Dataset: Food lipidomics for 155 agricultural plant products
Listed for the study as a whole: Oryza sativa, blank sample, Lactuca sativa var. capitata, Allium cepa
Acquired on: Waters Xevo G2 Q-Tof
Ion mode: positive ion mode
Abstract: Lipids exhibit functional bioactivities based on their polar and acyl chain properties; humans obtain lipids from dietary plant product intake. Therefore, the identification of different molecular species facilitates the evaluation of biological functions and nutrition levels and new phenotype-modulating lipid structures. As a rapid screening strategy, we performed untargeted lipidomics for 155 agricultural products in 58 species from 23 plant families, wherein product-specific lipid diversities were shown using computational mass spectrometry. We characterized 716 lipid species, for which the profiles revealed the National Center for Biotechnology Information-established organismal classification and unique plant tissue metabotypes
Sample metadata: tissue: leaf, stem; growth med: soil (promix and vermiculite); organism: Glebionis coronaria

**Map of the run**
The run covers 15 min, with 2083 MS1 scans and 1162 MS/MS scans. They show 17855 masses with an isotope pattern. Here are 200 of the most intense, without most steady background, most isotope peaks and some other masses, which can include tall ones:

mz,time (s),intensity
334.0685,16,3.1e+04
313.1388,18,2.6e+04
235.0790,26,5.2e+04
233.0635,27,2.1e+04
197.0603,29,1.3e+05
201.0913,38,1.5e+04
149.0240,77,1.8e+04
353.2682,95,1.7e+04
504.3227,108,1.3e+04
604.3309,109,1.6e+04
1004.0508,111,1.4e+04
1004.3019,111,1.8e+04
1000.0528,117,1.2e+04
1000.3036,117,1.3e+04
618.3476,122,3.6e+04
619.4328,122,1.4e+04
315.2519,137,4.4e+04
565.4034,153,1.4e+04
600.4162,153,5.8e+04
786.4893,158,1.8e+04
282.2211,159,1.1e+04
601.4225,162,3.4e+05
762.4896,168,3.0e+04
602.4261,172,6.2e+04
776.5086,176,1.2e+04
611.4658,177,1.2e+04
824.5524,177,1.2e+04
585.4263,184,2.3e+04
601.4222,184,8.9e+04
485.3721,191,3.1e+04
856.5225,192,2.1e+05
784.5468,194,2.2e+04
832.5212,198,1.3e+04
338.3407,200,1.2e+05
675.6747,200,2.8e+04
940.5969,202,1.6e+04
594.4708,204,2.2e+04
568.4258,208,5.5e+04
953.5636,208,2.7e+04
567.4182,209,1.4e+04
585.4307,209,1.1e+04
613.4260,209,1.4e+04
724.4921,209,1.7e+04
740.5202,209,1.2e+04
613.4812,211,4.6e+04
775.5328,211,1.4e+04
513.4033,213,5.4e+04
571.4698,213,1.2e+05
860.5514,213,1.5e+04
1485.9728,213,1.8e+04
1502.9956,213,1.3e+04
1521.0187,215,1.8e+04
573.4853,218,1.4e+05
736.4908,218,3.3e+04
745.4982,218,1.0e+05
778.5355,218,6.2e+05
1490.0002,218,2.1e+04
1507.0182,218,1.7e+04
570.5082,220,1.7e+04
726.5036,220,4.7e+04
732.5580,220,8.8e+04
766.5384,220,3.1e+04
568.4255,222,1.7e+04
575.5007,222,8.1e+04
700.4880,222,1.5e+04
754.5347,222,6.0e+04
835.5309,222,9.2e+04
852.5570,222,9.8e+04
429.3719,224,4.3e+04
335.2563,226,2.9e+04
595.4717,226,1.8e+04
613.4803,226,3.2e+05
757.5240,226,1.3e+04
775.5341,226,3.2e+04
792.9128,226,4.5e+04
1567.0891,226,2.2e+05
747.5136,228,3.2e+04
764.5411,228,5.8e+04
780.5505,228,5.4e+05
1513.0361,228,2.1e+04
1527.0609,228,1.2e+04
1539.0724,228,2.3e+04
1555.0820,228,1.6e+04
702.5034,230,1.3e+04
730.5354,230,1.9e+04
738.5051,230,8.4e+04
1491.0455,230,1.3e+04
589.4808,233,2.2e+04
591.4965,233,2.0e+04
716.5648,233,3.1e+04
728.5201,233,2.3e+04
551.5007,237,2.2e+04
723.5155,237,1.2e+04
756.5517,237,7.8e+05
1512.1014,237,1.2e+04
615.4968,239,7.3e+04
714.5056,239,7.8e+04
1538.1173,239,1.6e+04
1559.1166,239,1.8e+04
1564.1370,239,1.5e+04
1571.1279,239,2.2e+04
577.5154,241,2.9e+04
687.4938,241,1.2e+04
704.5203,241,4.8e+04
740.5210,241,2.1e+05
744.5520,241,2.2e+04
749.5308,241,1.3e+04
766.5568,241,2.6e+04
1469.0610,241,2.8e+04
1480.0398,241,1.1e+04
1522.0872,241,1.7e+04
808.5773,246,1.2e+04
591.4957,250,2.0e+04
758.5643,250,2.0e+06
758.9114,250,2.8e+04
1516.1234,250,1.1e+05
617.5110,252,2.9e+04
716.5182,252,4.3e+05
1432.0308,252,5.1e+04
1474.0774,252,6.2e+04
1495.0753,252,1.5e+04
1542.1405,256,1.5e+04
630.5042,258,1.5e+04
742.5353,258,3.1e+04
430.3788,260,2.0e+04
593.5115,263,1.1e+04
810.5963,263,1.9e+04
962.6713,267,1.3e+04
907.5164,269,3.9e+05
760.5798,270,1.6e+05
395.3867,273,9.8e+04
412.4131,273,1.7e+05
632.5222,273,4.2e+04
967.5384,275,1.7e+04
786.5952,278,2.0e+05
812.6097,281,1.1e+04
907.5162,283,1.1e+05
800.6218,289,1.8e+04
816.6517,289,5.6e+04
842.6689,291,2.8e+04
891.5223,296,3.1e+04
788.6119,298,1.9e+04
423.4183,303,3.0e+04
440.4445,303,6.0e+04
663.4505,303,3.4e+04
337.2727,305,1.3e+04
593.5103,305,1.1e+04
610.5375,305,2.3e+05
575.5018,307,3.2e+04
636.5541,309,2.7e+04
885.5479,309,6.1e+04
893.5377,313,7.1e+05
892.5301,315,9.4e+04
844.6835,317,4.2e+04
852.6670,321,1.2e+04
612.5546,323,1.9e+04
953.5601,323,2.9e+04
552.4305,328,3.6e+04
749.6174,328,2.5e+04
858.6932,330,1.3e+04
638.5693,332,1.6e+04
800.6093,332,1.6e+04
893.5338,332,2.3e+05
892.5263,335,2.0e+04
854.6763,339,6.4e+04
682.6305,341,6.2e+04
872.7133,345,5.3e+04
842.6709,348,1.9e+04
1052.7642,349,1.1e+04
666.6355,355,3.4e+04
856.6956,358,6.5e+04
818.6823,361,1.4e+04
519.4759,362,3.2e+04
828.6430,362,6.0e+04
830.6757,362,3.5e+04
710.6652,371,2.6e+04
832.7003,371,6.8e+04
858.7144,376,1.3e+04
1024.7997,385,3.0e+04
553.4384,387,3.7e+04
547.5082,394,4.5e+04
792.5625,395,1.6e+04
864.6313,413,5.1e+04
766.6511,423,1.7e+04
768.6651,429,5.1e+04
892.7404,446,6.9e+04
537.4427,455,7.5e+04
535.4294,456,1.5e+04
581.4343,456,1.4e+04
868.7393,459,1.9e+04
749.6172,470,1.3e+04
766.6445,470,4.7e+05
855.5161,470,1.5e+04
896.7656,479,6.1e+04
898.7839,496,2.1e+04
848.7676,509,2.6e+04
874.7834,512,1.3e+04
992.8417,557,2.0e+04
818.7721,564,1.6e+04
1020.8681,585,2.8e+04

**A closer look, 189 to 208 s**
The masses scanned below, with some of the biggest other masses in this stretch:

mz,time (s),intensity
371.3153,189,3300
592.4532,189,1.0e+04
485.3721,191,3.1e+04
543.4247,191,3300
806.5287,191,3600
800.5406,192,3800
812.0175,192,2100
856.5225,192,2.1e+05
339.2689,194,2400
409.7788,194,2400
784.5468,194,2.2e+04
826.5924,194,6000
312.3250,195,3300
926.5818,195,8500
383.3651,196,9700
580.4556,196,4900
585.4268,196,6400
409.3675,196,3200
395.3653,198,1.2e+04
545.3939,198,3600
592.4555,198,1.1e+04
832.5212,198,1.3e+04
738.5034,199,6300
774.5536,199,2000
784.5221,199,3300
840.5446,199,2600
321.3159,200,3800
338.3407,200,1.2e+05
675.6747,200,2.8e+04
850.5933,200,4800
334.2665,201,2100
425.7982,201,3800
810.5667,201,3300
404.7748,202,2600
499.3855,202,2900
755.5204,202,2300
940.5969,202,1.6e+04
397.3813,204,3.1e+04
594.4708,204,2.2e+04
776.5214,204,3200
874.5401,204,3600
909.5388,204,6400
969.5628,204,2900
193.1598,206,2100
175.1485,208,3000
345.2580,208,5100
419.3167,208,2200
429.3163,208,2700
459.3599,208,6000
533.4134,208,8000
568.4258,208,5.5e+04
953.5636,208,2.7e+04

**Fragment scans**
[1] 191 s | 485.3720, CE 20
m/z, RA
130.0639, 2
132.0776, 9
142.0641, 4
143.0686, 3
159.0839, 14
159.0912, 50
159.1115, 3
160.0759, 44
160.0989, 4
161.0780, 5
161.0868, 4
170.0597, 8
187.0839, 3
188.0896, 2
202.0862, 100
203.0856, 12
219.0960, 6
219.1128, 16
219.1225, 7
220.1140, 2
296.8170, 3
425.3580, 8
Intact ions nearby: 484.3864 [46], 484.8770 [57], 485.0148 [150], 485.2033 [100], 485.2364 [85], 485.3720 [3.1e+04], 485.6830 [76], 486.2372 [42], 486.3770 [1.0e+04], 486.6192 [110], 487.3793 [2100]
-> [M+H]+ of C30H48N2O3; a weak lead is CCCCCCCCCCCCCCCCCC(=O)NC(Cc1c[nH]c2ccccc12)C(=O)OC or something close to it. (p = 0.62). Class: Carboxylic acids and derivatives.
Peak assignments: 159.0912: C10H11N2+; 160.0759: C10H10NO+; 170.0597: C11H8NO+; 202.0862: C12H12NO2+; 203.0856: C16H11+; 219.1128: C12H15N2O2+

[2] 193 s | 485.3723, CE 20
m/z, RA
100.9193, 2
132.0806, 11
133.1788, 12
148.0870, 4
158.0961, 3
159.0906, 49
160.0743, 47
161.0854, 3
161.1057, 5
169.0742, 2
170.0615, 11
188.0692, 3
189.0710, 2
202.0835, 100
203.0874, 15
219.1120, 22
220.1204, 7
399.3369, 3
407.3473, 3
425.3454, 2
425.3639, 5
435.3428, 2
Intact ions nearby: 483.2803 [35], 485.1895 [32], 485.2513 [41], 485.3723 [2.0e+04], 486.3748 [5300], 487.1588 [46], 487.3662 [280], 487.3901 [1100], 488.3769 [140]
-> Ion formula C30H49N2O3+; adduct and structure open. (p = 0.98). Class: Carboxylic acids and derivatives.
Peak assignments: 132.0806: C9H10N+; 159.0906: C10H11N2+; 160.0743: C10H10NO+; 161.1057: C10H13N2+; 170.0615: C11H8NO+; 219.1120: C12H15N2O2+

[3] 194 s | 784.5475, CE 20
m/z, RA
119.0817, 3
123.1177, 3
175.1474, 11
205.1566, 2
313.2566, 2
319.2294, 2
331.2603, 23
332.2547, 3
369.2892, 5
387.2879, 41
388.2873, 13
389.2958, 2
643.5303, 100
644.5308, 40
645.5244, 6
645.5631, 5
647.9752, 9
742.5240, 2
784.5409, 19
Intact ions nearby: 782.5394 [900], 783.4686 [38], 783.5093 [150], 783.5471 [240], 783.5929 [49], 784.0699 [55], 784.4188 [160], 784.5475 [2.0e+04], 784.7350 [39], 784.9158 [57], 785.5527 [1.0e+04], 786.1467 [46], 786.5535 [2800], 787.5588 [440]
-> C43H79NO9P+; most likely C43H78NO9P as [M+H]+. No structure assigned. (p = 0.80).
Peak assignments: 175.1474: C13H19+; 331.2603: C22H35O2+; 387.2879: C25H39O3+; 388.2873: C24H38NO3+; 643.5303: C41H71O5+; 784.5409: precursor

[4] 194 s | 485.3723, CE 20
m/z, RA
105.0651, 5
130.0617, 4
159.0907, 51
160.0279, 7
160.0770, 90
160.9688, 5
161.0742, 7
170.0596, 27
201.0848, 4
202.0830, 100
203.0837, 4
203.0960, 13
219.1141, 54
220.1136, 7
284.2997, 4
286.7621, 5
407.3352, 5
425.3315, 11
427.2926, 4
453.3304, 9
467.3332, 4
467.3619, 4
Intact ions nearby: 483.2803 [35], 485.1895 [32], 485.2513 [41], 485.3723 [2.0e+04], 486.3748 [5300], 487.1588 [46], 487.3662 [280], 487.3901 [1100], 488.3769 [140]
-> Ion formula C30H49N2O3+; adduct and structure open. (p = 0.98).
Peak assignments: 105.0651: C3H9N2O2+; 159.0907: C10H11N2+; 160.0770: C10H10NO+; 170.0596: C11H8NO+; 219.1141: C12H15N2O2+; 220.1136: C16H14N+; 407.3352: C29H43O+ loss of CH6N2O2; 467.3619: C30H47N2O2+ loss of H2O

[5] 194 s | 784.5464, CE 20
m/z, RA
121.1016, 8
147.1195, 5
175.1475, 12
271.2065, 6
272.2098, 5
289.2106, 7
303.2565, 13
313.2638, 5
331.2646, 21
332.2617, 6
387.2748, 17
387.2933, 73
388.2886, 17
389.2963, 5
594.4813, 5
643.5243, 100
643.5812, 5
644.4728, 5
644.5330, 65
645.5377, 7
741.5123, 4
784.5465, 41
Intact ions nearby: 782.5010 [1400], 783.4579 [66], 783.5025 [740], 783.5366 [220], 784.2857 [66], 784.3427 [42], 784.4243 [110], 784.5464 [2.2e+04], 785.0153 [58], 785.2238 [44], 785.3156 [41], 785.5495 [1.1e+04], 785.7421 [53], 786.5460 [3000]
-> C43H79NO9P+; most likely C43H78NO9P as [M+H]+. No structure assigned. (p = 0.79).
Peak assignments: 121.1016: C9H13+; 175.1475: C13H19+; 271.2065: C19H27O+; 331.2646: C22H35O2+; 387.2748: C21H39O6+; 594.4813: C32H69NO6P+; 644.5330: C37H75NO5P+; 741.5123: C41H74O9P+ loss of C2H5N; 784.5465: precursor

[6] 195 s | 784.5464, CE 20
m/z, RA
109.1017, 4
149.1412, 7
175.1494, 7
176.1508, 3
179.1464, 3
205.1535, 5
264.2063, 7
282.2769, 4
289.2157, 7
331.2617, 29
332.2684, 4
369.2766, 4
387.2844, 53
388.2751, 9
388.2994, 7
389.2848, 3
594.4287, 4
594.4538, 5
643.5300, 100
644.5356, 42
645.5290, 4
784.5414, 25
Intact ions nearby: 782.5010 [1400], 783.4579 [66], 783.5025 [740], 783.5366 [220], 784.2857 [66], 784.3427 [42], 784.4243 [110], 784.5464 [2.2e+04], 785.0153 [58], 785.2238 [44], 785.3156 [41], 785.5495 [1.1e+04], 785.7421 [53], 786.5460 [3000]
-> C43H79NO9P+; most likely C43H78NO9P as [M+H]+. No structure assigned. A better scan would help confirm this. (p = 0.77).
Peak assignments: 175.1494: C13H19+; 289.2157: C19H29O2+; 331.2617: C22H35O2+; 594.4287: C34H61NO5P+; 643.5300: C41H71O5+; 784.5414: precursor

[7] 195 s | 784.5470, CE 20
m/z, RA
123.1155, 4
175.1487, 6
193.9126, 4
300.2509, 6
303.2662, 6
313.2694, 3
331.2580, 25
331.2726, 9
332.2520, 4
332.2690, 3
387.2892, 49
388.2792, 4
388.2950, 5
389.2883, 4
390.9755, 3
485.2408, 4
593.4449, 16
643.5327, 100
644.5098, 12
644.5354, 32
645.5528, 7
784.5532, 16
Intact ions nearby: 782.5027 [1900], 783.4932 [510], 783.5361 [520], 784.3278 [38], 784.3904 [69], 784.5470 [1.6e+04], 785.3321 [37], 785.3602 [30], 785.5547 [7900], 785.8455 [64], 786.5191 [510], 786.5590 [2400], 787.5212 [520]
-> Tentative composition C43H79NO9P+. (p = 0.82).
Peak assignments: 175.1487: C13H19+; 300.2509: C17H34NO3+; 303.2662: C21H35O+; 387.2892: C25H39O3+; 643.5327: C41H71O5+; 784.5532: precursor

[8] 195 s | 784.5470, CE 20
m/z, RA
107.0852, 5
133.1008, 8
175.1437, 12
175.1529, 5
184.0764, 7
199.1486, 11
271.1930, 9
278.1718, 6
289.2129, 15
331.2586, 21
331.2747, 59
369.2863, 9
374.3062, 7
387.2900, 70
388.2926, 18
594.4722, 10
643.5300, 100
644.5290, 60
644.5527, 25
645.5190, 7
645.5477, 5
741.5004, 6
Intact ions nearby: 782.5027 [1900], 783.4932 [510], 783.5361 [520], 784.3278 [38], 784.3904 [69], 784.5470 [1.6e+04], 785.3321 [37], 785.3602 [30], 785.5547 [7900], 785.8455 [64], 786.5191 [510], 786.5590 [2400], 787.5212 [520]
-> Tentative composition C43H79NO9P+. (p = 0.75). Class: Glycerophospholipids.
Peak assignments: 107.0852: C8H11+; 133.1008: C10H13+; 184.0764: C12H10NO+; 199.1486: C15H19+; 374.3062: C24H40NO2+; 387.2900: C25H39O3+; 594.4722: C35H64NO6+; 643.5300: C41H71O5+; 645.5190: C37H74O6P+; 645.5477: C41H73O5+; 741.5004: C41H74O9P+ loss of C2H5N

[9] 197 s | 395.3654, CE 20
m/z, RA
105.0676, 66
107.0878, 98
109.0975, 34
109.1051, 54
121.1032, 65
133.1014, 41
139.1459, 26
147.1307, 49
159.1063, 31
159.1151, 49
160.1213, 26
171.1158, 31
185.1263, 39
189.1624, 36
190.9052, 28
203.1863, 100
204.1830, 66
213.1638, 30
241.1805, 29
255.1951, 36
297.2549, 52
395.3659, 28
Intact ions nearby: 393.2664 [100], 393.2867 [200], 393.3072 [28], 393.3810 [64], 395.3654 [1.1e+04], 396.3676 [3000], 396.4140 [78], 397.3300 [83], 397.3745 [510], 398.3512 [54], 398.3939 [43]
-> Tentative composition C29H47+. May be an in-source fragment. Some main peaks are unassigned, so the spectrum may be mixed.

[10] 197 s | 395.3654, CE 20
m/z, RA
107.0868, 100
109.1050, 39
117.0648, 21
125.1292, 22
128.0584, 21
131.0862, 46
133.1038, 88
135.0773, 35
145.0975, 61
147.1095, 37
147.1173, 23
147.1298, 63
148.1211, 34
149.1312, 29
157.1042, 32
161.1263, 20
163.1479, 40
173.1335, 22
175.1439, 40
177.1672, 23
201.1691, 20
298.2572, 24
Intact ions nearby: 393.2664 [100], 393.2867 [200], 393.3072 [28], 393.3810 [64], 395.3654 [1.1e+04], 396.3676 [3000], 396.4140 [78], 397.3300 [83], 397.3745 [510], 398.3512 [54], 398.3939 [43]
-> Tentative composition C29H47+. May be an in-source fragment. Some main peaks are unassigned, so the spectrum may be mixed.

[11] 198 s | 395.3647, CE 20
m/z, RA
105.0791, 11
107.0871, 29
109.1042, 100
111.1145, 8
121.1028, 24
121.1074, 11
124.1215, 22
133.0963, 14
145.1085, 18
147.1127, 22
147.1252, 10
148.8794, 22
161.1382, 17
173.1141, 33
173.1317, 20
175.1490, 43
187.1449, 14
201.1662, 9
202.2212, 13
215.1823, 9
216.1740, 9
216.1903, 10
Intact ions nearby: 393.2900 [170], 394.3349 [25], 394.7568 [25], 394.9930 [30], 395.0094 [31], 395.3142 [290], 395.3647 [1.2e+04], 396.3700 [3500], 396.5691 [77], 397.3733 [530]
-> Ion formula C29H47+; adduct and structure open. May be an in-source fragment. Some main peaks are unassigned, so the spectrum may be mixed.

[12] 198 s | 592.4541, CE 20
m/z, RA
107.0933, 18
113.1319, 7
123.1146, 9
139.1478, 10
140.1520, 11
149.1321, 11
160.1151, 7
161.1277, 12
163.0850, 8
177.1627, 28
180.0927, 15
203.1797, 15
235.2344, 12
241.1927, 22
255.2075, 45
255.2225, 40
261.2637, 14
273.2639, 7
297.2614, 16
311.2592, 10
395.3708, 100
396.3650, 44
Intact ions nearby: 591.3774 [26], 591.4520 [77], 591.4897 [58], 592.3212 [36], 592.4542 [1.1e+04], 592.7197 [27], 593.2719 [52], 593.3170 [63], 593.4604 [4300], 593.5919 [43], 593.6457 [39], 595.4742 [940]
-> Tentative composition C35H62NO6+. (p = 0.74).
Peak assignments: 113.1319: C8H17+; 139.1478: C10H19+; 149.1321: C11H17+; 177.1627: C13H21+; 203.1797: C15H23+; 241.1927: C18H25+; 311.2592: C19H35O3+; 395.3708: C29H47+; 396.3650: C28H46N+

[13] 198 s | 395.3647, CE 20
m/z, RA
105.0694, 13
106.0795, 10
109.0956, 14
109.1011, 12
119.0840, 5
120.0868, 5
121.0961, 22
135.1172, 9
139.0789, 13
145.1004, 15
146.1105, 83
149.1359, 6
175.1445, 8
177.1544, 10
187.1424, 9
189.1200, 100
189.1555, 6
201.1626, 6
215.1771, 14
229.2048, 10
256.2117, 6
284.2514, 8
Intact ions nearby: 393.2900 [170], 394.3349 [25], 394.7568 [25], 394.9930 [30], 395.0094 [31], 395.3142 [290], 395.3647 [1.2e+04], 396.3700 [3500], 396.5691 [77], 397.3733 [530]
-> Tentative composition C29H47+. May be an in-source fragment. Some main peaks are unassigned, so the spectrum may be mixed.

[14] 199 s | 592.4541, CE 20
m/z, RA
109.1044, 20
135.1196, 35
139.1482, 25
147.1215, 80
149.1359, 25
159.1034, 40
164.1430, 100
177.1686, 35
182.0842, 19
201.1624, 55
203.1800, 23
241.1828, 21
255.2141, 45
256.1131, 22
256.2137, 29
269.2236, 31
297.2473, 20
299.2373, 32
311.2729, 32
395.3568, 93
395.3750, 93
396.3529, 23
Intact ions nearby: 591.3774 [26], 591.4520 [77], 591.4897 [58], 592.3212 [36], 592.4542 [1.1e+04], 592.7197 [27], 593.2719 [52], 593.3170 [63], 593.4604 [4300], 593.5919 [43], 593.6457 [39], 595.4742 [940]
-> Tentative composition C35H62NO6+. (p = 0.58).
Peak assignments: 139.1482: C10H19+; 164.1430: C11H18N+; 201.1624: C15H21+; 203.1800: C15H23+; 269.2236: C20H29+; 299.2373: C21H31O+; 311.2729: C23H35+

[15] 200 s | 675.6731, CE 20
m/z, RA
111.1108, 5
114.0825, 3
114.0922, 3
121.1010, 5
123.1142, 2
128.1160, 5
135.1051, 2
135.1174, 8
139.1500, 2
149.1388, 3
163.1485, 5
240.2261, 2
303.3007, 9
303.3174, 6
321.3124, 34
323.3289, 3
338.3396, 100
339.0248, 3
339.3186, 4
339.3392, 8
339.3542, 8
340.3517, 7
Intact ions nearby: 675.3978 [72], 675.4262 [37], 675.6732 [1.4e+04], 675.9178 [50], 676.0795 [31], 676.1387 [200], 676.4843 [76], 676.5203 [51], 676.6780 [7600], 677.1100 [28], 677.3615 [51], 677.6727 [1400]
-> Ion formula C44H87N2O2+; adduct and structure open. (p = 0.98).
Peak assignments: 121.1010: C9H13+; 135.1174: C10H15+; 163.1485: C12H19+; 303.3007: C17H39N2O2+; 321.3124: C22H41O+; 338.3396: C22H44NO+; 339.3392: C21H43N2O+

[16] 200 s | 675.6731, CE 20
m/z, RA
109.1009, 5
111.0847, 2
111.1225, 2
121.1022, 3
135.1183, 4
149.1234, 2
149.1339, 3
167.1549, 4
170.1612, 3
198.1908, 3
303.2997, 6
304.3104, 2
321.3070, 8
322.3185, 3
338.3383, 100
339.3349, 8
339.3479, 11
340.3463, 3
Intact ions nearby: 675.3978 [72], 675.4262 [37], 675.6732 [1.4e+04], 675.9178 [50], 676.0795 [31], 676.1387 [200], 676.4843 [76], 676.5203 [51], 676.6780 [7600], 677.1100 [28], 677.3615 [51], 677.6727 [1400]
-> Ion formula C44H87N2O2+; adduct and structure open. (p = 0.99). Class: Fatty Acyls.
Peak assignments: 109.1009: C8H13+; 303.2997: C17H39N2O2+; 338.3383: C22H44NO+; 339.3349: C21H43N2O+

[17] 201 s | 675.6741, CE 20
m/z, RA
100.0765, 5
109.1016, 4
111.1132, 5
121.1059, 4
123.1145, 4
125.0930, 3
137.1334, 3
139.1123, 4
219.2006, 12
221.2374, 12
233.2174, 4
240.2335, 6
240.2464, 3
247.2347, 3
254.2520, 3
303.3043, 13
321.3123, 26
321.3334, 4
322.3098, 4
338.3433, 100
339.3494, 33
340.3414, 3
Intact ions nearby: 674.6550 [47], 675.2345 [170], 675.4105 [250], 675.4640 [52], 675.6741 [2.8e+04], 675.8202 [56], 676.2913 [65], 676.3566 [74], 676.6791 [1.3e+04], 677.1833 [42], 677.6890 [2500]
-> Ion formula C44H87N2O2+; adduct and structure open. (p = 0.99). Class: Fatty Acyls.
Peak assignments: 100.0765: C5H10NO+; 240.2335: C15H30NO+; 303.3043: C22H39+; 321.3123: C22H41O+; 338.3433: C22H44NO+

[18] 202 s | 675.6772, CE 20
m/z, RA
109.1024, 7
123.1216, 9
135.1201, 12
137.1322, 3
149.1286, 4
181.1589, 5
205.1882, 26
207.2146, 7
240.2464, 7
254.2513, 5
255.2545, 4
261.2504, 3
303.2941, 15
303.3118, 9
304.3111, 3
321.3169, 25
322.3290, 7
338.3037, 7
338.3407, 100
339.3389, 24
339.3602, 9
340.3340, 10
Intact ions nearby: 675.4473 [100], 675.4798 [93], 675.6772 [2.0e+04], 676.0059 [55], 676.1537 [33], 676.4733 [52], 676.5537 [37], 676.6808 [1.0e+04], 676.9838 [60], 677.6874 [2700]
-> Ion formula C44H87N2O2+; adduct and structure open. A better scan would help confirm this. (p = 0.97).
Peak assignments: 109.1024: C8H13+; 181.1589: C12H21O+; 321.3169: C22H41O+; 338.3037: C21H40NO2+; 338.3407: C22H44NO+; 339.3389: C21H43N2O+; 339.3602: C23H47O+

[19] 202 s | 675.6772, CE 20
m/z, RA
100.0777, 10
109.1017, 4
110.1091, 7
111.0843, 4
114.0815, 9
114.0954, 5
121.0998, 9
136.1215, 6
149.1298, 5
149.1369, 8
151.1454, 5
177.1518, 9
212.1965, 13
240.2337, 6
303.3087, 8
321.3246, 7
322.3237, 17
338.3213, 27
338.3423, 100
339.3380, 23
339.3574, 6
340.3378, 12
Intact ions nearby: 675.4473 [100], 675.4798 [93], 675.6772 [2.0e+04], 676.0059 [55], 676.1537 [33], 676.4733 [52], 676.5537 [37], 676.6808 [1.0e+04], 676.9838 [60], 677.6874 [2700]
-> Ion formula C44H87N2O2+; adduct and structure open. A better scan would help confirm this. (p = 0.97).
Peak assignments: 109.1017: C8H13+; 121.0998: C9H13+; 149.1298: C6H17N2O2+; 240.2337: C15H30NO+; 321.3246: C21H41N2+; 338.3423: C22H44NO+; 339.3380: C21H43N2O+

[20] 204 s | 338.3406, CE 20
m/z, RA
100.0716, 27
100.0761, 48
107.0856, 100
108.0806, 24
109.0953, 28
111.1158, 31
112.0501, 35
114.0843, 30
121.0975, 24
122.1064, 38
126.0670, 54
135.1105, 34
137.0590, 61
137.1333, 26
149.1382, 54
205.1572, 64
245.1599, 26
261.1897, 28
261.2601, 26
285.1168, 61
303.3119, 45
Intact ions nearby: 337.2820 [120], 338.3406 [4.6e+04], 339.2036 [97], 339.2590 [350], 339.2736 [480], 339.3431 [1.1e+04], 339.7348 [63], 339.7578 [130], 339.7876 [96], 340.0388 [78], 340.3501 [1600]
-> Tentative composition C22H44NO+. A better scan would help confirm this. Some main peaks are unassigned, so the spectrum may be mixed.

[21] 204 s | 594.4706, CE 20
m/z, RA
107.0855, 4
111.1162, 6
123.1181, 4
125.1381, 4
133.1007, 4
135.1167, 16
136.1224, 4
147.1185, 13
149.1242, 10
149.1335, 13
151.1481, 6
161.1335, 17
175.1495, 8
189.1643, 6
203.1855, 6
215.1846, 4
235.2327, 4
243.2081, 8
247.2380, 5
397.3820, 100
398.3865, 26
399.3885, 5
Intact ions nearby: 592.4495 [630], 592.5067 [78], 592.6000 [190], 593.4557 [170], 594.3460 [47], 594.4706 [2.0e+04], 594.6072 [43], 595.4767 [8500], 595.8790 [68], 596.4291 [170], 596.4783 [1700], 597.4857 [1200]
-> Formula C35H60O6, ion [M+NH4]+. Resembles Daucosterol (CCC(CCC(C)C1CCC2C3CC=C4CC(OC5OC(CO)C(O)C(O)C5O)CCC4(C)C3CCC12C)C(C)C) but not peak for peak; possibly an isomer.
Peak assignments: 107.0855: C8H11+; 111.1162: C8H15+; 123.1181: C9H15+; 133.1007: C10H13+; 135.1167: C10H15+; 147.1185: C11H15+; 149.1335: C11H17+; 151.1481: C11H19+; 161.1335: C12H17+; 175.1495: C13H19+; 189.1643: C14H21+; 243.2081: C18H27+; 397.3820: C29H49+

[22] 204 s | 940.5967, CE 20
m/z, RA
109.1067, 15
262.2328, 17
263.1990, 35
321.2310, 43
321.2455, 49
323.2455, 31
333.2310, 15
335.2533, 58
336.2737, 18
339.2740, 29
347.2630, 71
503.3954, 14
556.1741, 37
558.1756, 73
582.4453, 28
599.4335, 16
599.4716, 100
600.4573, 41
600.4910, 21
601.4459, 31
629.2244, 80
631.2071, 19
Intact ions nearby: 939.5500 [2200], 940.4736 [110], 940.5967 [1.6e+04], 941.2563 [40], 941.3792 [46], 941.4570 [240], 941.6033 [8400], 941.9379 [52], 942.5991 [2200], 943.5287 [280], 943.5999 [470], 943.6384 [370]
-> Formula only (level 4): ion C50H86NO15+; adduct uncertain.
Peak assignments: 263.1990: C17H27O2+; 336.2737: C17H38NO5+; 503.3954: C28H55O7+; 558.1756: C24H32NO14+; 582.4453: C37H60NO4+; 599.4716: C38H63O5+; 600.4573: C37H62NO5+; 601.4459: C37H61O6+

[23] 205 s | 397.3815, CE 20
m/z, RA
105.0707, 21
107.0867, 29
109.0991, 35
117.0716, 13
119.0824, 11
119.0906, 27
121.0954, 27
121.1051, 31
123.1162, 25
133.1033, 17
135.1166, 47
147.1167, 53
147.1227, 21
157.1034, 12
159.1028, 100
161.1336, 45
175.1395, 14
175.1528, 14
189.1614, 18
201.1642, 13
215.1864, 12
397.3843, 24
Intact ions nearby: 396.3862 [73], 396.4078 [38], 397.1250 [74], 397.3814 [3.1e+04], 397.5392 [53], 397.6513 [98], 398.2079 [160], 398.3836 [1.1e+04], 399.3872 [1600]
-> Comes out with scan 21, whose fragments include this mass, so it may be a piece broken off in the ion source. Without that clue: Tentative composition C29H49+. May be an in-source fragment. Some main peaks are unassigned, so the spectrum may be mixed.

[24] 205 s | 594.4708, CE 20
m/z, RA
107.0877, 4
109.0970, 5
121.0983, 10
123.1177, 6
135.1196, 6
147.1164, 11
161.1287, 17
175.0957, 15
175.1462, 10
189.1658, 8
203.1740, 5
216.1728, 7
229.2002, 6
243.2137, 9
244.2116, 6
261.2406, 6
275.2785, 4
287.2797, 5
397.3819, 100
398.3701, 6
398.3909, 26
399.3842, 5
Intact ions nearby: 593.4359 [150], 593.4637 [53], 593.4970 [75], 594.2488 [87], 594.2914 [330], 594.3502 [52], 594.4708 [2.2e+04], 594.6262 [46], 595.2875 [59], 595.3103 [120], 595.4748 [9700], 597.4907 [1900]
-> [M+NH4]+ of C35H60O6; a weak lead is Daucosterol, CCC(CCC(C)C1CCC2C3CC=C4CC(OC5OC(CO)C(O)C(O)C5O)CCC4(C)C3CCC12C)C(C)C or something close to it. (p = 0.56). Class: Steroids and steroid derivatives.
Possible structures for C35H60O6 [M+NH4]+ (probability): Daucosterol, CCC(CCC(C)C1CCC2C3CC=C4CC(OC5OC(CO)C(O)C(O)C5O)CCC4(C)C3CCC12C)C(C)C, p=26%; CCC(CCC(C)C1CCC2C3CC=C4CC(OC5C(O)C(O)OC(CO)C5O)CCC4(C)C3CCC12C)C(C)C, p=4%; CCC(CCC(C)C1CCC2C3CC=C4C(OC5OC(CO)C(O)C(O)C5O)CCCC4(C)C3CCC12C)C(C)C, p=3%; not listed, p=67%
Peak assignments: 123.1177: C9H15+; 147.1164: C11H15+; 175.0957: C8H15O4+; 175.1462: C13H19+; 189.1658: C14H21+; 216.1728: C15H22N+; 261.2406: C15H33O3+; 397.3819: C29H49+; 399.3842: C25H51O3+

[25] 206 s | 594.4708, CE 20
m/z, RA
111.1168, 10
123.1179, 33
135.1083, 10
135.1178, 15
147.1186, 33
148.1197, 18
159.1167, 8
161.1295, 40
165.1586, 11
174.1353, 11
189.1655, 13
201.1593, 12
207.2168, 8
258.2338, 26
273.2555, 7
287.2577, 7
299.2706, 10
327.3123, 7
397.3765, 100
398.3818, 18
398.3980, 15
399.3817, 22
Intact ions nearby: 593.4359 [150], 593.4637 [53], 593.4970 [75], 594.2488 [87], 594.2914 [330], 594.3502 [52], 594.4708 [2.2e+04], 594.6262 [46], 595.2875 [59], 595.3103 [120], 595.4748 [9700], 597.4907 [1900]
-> Tentative composition C35H64NO6+.

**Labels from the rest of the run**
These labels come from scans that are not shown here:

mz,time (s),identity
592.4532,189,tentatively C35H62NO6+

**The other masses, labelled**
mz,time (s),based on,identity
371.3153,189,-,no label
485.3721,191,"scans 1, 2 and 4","tentatively CCCCCCCCCCCCCCCCCC(=O)NC(Cc1c[nH]c2ccccc12)C(=O)OC or an isomer, C30H48N2O3 [M+H]+"
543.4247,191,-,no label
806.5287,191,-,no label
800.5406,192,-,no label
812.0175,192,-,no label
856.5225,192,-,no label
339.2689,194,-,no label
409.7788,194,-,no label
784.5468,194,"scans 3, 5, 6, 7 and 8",probably C43H78NO9P [M+H]+
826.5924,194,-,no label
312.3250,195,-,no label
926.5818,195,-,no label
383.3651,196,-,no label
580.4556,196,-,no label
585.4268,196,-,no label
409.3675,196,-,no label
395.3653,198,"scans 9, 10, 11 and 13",tentatively C29H47+ (the spectrum may be mixed)
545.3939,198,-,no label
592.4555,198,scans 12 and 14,tentatively C35H62NO6+
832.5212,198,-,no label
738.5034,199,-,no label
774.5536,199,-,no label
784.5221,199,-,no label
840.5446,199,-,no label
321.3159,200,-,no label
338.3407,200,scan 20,tentatively C22H44NO+ (the spectrum may be mixed)
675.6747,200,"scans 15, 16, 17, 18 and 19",C44H87N2O2+
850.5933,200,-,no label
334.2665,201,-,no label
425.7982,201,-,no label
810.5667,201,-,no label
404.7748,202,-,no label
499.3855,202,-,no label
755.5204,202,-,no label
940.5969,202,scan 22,C50H86NO15+
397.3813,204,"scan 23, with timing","C29H49+, probably an in-source fragment of the molecule that gives 594.4708 (tentatively Daucosterol or an isomer)"
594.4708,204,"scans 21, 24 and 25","tentatively Daucosterol or an isomer, C35H60O6 [M+NH4]+"
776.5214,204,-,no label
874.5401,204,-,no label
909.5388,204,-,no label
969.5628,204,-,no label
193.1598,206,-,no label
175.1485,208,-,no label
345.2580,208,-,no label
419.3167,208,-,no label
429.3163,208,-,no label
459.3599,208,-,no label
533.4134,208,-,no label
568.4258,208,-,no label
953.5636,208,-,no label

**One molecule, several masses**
- At 204 s, 2 masses probably come from one molecule, tentatively Daucosterol or an isomer (C35H60O6): 594.4708 [M+NH4]+ and 397.3813 fragment.